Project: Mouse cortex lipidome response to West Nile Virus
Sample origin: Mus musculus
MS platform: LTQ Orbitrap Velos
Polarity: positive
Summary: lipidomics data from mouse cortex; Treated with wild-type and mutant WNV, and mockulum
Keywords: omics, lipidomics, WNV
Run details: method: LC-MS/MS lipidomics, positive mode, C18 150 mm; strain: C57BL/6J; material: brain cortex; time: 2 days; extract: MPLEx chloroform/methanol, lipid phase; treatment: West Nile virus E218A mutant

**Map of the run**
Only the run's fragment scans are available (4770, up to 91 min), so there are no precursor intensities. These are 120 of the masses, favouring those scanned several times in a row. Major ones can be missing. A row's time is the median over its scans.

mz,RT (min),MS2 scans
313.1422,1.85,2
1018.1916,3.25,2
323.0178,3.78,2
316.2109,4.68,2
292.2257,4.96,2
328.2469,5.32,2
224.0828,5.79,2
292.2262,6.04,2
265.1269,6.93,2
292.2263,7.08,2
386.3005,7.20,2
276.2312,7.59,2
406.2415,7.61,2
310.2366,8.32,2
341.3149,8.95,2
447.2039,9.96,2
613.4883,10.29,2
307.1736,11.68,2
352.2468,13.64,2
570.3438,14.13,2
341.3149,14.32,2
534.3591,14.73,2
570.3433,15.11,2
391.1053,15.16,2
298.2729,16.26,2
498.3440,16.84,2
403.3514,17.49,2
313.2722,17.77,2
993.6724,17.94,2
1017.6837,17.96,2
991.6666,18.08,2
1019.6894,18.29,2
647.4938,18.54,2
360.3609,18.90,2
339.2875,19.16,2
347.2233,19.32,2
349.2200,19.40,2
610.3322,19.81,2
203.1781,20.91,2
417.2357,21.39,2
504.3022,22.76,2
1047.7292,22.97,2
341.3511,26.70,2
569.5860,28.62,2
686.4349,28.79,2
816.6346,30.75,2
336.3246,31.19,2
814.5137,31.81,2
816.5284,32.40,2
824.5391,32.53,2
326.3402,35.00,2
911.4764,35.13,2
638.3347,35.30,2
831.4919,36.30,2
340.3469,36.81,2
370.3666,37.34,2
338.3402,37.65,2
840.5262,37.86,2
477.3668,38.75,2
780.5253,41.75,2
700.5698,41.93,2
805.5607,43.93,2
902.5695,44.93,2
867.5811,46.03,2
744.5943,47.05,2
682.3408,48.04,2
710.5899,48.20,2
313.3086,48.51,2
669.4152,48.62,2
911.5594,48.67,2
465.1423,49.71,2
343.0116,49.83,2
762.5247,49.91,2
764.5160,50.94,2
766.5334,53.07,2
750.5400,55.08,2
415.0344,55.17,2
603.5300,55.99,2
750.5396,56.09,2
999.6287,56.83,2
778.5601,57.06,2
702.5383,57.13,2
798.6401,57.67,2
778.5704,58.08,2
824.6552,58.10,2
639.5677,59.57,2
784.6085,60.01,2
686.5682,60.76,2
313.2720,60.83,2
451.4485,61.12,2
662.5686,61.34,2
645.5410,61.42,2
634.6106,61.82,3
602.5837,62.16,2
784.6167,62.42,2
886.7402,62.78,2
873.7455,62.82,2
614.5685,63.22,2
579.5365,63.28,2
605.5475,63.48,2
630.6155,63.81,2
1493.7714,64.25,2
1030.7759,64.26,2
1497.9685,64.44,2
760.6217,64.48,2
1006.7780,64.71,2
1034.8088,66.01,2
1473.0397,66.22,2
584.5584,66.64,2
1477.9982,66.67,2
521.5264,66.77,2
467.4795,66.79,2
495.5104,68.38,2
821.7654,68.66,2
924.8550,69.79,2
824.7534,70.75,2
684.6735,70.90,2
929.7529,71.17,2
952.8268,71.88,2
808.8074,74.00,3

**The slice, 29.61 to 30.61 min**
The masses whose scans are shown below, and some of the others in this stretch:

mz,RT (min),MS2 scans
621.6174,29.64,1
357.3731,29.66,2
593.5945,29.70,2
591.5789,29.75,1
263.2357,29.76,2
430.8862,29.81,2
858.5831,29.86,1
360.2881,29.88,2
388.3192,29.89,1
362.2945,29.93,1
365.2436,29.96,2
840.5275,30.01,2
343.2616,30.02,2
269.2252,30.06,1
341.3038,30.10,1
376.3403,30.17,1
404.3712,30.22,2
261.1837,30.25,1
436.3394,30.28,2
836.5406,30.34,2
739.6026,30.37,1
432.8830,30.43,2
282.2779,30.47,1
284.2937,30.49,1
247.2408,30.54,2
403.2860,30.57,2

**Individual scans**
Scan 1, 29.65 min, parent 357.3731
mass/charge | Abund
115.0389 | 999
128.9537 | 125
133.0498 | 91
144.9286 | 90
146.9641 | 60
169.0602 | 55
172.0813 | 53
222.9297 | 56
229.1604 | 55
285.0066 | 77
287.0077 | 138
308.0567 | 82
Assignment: By mass alone: 115.0389 C5H7O3+.

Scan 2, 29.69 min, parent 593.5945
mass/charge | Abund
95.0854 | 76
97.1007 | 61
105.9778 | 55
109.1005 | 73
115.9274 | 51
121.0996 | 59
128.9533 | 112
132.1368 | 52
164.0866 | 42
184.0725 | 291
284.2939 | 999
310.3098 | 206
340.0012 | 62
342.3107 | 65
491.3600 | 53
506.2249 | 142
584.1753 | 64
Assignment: Ion formula probably C38H77N2O2+. A better scan would help confirm this. Confidence 0.72.
Chance of each structure for C38H76N2O2 [M+H]+:
CCCCCCCCCCCCCCCCCC(=O)NCCNC(=O)CCCCCCCCCCCCCCCCC (0.27)
CC(C)CCCCCCCCCCCCCCC(=O)NCCNC(=O)CCCCCCCCCCCCCCC(C)C (0.07)
not listed (0.66)
Peak assignments:
95.0854 C7H11+
97.1007 C7H13+
109.1005 C8H13+
284.2939 C18H38NO+
310.3098 C20H40NO+

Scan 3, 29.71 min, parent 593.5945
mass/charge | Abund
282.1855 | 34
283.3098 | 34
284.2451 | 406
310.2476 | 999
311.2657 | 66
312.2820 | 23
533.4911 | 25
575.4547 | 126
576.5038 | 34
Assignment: Ion formula probably C38H77N2O2+. A better scan would help confirm this. Much of the strong signal is not assigned to this ion.

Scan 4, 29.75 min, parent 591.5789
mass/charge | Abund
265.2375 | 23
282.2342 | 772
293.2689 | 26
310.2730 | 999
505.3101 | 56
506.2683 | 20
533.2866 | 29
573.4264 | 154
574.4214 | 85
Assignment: Ion formula probably C38H75N2O2+. A better scan would help confirm this. Confidence 0.69.
Peak assignments:
282.2342 C21H30+•
310.2730 C19H36NO2+

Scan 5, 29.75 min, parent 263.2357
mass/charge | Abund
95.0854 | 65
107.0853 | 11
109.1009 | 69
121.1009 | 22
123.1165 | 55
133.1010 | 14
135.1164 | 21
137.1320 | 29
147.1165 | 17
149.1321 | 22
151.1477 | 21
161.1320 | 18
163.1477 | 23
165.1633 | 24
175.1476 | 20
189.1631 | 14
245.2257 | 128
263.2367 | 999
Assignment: Probably FA 18:2, C18H32O2, as [M+H-H2O]+. Confidence 0.71.
Peak assignments:
95.0854 C7H11+ loss of C11H20O
107.0853 C8H11+ loss of C10H20O
109.1009 C8H13+ loss of C10H18O
121.1009 C9H13+ loss of C9H18O
123.1165 C9H15+ loss of C9H16O
133.1010 C10H13+ loss of C8H18O
135.1164 C10H15+ loss of C8H16O
137.1320 C10H17+ loss of C8H14O
147.1165 C11H15+ loss of C7H16O
149.1321 C11H17+ loss of C7H14O
151.1477 C11H19+ loss of C7H12O
161.1320 C12H17+ loss of C6H14O
163.1477 C12H19+ loss of C6H12O
165.1633 C12H21+ loss of C6H10O
175.1476 C13H19+ loss of C5H12O
189.1631 C14H21+ loss of C4H10O
245.2257 C18H29+ loss of H2O
263.2367 C18H31O+ (precursor)

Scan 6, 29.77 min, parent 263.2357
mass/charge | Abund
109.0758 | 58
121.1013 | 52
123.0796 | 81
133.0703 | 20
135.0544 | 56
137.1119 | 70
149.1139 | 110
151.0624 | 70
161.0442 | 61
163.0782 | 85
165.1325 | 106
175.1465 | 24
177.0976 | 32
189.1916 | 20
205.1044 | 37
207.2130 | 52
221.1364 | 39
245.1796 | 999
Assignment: Ion formula C18H31O+; adduct and structure open. A better scan would help confirm this. Much of the strong signal is not assigned to this ion.

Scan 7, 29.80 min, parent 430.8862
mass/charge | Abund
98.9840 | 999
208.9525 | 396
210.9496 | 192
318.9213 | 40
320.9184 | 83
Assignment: Reads as inorganic or metal-containing ion. Confidence 0.80.

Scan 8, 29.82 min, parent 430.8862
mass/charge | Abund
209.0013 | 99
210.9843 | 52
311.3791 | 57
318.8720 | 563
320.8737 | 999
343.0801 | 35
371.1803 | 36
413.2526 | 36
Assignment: Reads as inorganic or metal-containing ion. Confidence 0.80.

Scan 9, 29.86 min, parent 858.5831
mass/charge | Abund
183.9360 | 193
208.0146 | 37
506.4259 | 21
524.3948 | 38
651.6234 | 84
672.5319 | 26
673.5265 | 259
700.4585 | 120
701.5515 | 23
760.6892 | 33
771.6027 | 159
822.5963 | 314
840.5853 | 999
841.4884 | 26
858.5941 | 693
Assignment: Ion formula probably C46H85NO11P+. A better scan would help confirm this.

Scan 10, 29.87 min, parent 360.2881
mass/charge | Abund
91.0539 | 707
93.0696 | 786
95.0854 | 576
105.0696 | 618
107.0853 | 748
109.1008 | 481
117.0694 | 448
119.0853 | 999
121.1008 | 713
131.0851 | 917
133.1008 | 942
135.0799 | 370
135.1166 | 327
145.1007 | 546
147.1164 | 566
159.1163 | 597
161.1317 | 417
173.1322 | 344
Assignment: Ion formula C23H38NO2+; adduct and structure open. Confidence 0.93.
Peak assignments:
91.0539 C7H7+
93.0696 C7H9+
95.0854 C7H11+
105.0696 C8H9+
107.0853 C8H11+
109.1008 C8H13+
117.0694 C9H9+
119.0853 C9H11+
121.1008 C9H13+
131.0851 C10H11+
133.1008 C10H13+
135.0799 C9H11O+
135.1166 C10H15+
145.1007 C11H13+
147.1164 C11H15+
159.1163 C12H15+
161.1317 C12H17+ loss of C11H21NO2
173.1322 C13H17+ loss of C10H21NO2

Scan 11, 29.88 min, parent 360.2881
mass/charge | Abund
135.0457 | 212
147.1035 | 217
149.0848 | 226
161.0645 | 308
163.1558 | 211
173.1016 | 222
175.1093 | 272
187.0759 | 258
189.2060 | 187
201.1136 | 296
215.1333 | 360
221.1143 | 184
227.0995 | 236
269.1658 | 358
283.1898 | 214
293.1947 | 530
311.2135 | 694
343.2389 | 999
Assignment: Ion formula C23H38NO2+; adduct and structure open. A better scan would help confirm this. Much of the strong signal is not assigned to this ion.

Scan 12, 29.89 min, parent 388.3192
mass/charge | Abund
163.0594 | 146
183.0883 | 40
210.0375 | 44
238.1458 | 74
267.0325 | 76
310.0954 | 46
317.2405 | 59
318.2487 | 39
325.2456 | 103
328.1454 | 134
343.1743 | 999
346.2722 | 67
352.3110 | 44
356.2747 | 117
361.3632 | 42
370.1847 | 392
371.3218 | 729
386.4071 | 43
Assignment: Ion formula probably C25H42NO2+. Much of the strong signal is not assigned to this ion.

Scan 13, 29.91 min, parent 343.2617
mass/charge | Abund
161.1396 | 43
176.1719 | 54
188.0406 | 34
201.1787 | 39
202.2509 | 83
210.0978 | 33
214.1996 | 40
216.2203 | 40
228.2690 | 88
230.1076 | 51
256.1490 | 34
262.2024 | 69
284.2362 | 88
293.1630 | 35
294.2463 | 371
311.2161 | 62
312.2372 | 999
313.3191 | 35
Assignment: Ion formula C23H35O2+; adduct and structure open. A better scan would help confirm this. Much of the strong signal is not assigned to this ion.

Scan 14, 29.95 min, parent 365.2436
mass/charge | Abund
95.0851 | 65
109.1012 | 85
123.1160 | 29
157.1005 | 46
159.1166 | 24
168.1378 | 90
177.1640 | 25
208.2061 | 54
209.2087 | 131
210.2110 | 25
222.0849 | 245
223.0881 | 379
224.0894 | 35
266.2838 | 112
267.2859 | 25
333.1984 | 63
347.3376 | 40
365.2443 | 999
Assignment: Ion formula probably C23H34NaO2+. This ion alone may not settle the call.

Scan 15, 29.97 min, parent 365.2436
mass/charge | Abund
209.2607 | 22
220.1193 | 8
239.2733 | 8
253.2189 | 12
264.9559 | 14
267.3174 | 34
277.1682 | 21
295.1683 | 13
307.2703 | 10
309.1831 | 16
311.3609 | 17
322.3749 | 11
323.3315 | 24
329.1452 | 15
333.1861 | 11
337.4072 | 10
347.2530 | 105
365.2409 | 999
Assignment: Losses from the precursor: C4H8 to 309.1831.

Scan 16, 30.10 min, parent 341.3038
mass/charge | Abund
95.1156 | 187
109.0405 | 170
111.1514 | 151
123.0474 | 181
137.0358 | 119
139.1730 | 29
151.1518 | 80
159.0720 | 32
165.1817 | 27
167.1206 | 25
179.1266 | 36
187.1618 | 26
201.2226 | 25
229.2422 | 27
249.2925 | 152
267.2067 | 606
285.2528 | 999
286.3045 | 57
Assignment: Ion formula probably C21H41O3+. A better scan would help confirm this. Much of the strong signal is not assigned to this ion.

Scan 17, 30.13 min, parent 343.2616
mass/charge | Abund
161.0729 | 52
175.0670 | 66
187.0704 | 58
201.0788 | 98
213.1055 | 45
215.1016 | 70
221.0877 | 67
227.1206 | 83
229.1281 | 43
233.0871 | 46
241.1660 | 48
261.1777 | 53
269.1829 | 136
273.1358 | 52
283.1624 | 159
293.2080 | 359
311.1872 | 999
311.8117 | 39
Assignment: Ion formula C23H35O2+; adduct and structure open. A better scan would help confirm this. Much of the strong signal is not assigned to this ion.

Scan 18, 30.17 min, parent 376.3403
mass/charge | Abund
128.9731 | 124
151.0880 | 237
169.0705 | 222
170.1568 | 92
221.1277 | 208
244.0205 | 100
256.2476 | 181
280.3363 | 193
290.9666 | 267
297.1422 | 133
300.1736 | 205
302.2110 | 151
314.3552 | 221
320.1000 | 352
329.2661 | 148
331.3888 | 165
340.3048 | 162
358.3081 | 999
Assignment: Ion formula probably C21H46NO4+.

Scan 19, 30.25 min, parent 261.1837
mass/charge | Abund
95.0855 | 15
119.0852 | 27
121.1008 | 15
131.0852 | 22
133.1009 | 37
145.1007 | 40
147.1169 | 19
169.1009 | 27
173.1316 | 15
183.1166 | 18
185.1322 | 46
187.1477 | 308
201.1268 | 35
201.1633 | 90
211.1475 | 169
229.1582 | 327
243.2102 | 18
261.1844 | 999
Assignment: Ion formula C17H25O2+; adduct and structure open. Confidence 1.00.
Peak assignments:
95.0855 C7H11+ loss of C10H14O2
119.0852 C9H11+ loss of C8H14O2
121.1008 C9H13+ loss of C8H12O2
131.0852 C10H11+ loss of C7H14O2
133.1009 C10H13+ loss of C7H12O2
145.1007 C11H13+ loss of C6H12O2
147.1169 C11H15+ loss of C6H10O2
173.1316 C13H17+ loss of C4H8O2
183.1166 C14H15+
185.1322 C14H17+ loss of C3H8O2
187.1477 C14H19+ loss of C3H6O2
201.1268 C14H17O+ loss of C3H8O
201.1633 C15H21+ loss of C2H4O2
211.1475 C16H19+
229.1582 C16H21O+ loss of CH4O
261.1844 C17H25O2+ (precursor)

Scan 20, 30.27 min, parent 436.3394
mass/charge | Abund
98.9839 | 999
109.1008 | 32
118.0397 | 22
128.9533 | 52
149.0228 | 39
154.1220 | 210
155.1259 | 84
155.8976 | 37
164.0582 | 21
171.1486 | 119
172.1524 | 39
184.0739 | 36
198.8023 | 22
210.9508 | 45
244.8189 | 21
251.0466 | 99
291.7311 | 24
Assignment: Ion formula probably C26H46NO4+. A better scan would help confirm this. Much of the strong signal is not assigned to this ion.

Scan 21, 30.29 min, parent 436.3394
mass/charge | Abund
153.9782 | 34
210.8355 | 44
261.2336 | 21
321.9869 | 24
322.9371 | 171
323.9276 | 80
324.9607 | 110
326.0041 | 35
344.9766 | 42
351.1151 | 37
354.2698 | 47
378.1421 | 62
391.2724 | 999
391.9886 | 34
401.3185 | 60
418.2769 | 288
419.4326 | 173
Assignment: Ion formula probably C26H46NO4+.

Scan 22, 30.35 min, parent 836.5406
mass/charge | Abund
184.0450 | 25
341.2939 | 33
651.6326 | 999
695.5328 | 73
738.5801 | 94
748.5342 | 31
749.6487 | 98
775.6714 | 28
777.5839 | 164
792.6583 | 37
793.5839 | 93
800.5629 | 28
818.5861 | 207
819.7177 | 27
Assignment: Ion formula C46H79NO10P+; adduct and structure open. A better scan would help confirm this. Much of the strong signal is not assigned to this ion.

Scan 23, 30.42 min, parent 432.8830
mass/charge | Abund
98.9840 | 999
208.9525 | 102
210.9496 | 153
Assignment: Reads as inorganic or metal-containing ion. Confidence 0.80.

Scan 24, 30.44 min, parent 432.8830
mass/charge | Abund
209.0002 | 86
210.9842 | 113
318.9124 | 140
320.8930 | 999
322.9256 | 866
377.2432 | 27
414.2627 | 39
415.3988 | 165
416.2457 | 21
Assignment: Reads as inorganic or metal-containing ion. A better scan would help confirm this. Confidence 0.78.

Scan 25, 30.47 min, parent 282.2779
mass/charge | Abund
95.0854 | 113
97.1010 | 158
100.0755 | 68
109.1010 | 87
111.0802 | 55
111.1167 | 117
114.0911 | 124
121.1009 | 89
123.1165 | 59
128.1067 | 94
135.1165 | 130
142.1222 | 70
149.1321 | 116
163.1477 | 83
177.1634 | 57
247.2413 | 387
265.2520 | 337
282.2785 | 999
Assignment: A weak lead: FA 18:1 amide, C18H35NO, [M+H]+. Confidence 0.50.
Peak assignments:
95.0854 C7H11+ loss of C11H25NO
97.1010 C7H13+ loss of C11H23NO
100.0755 C5H10NO+ loss of C13H26
109.1010 C8H13+ loss of C10H23NO
111.0802 C7H11O+ loss of C11H25N
111.1167 C8H15+ loss of C10H21NO
114.0911 C6H12NO+ loss of C12H24
121.1009 C9H13+
123.1165 C9H15+ loss of C9H21NO
128.1067 C7H14NO+ loss of C11H22
135.1165 C10H15+
142.1222 C8H16NO+ loss of C10H20
149.1321 C11H17+
247.2413 C18H31+ loss of H2O + NH3
265.2520 C18H33O+ loss of NH3
282.2785 C18H36NO+ (precursor)

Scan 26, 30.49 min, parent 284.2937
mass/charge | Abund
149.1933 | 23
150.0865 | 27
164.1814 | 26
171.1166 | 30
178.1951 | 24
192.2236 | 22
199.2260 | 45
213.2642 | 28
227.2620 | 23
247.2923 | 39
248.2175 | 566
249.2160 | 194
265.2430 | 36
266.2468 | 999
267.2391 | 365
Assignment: Ion formula probably C18H38NO+. Much of the strong signal is not assigned to this ion.

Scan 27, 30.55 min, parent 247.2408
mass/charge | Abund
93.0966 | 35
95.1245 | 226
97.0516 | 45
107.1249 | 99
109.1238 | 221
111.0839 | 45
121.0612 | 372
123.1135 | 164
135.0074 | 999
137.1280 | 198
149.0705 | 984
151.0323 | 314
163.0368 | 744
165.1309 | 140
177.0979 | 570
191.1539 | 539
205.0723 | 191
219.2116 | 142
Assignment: Ion formula C18H31+; adduct and structure open. A better scan would help confirm this. Much of the strong signal is not assigned to this ion.

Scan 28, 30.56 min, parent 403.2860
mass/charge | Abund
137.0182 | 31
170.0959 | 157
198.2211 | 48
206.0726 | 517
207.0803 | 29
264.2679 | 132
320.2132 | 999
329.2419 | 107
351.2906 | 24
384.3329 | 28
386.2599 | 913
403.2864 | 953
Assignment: Formula candidates: C25H40ClN2+ 0.33. Losses from the precursor: NH3 to 386.2599. By mass alone: 170.0959 C12H12N+.

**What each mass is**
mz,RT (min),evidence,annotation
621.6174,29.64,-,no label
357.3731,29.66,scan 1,no label
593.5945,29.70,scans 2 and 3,tentatively C38H77N2O2+
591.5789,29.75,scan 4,tentatively C38H75N2O2+
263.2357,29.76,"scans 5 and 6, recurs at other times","likely FA 18:2, C18H32O2 [M+H-H2O]+ (perhaps background, or a peak's tail)"
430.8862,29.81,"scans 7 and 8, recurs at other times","probably an inorganic or metal-containing ion (perhaps background, or a peak's tail)"
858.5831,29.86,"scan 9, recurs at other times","tentatively C46H85NO11P+ (perhaps background, or a peak's tail)"
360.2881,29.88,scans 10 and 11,C23H38NO2+
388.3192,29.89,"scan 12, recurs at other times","tentatively C25H42NO2+ (the spectrum may be mixed) (perhaps background, or a peak's tail)"
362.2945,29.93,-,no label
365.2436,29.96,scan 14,tentatively C23H34NaO2+
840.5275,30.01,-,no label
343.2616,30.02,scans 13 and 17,probably C23H35O2+ (the spectrum may be mixed)
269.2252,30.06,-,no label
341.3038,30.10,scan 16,tentatively C21H41O3+ (the spectrum may be mixed)
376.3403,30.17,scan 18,tentatively C21H46NO4+
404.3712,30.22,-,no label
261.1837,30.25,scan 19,C17H25O2+
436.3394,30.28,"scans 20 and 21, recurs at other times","tentatively C26H46NO4+ (the spectrum may be mixed) (perhaps background, or a peak's tail)"
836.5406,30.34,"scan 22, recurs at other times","probably C46H79NO10P+ (the spectrum may be mixed) (perhaps background, or a peak's tail)"
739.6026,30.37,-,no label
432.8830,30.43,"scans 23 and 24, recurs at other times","probably an inorganic or metal-containing ion (perhaps background, or a peak's tail)"
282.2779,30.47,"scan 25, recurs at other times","tentatively FA 18:1 amide, C18H35NO [M+H]+, usually a lab contaminant (perhaps background, or a peak's tail)"
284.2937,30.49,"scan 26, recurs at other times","tentatively C18H38NO+ (the spectrum may be mixed) (perhaps background, or a peak's tail)"
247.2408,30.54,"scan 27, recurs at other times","probably C18H31+ (the spectrum may be mixed) (perhaps background, or a peak's tail)"
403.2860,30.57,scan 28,no label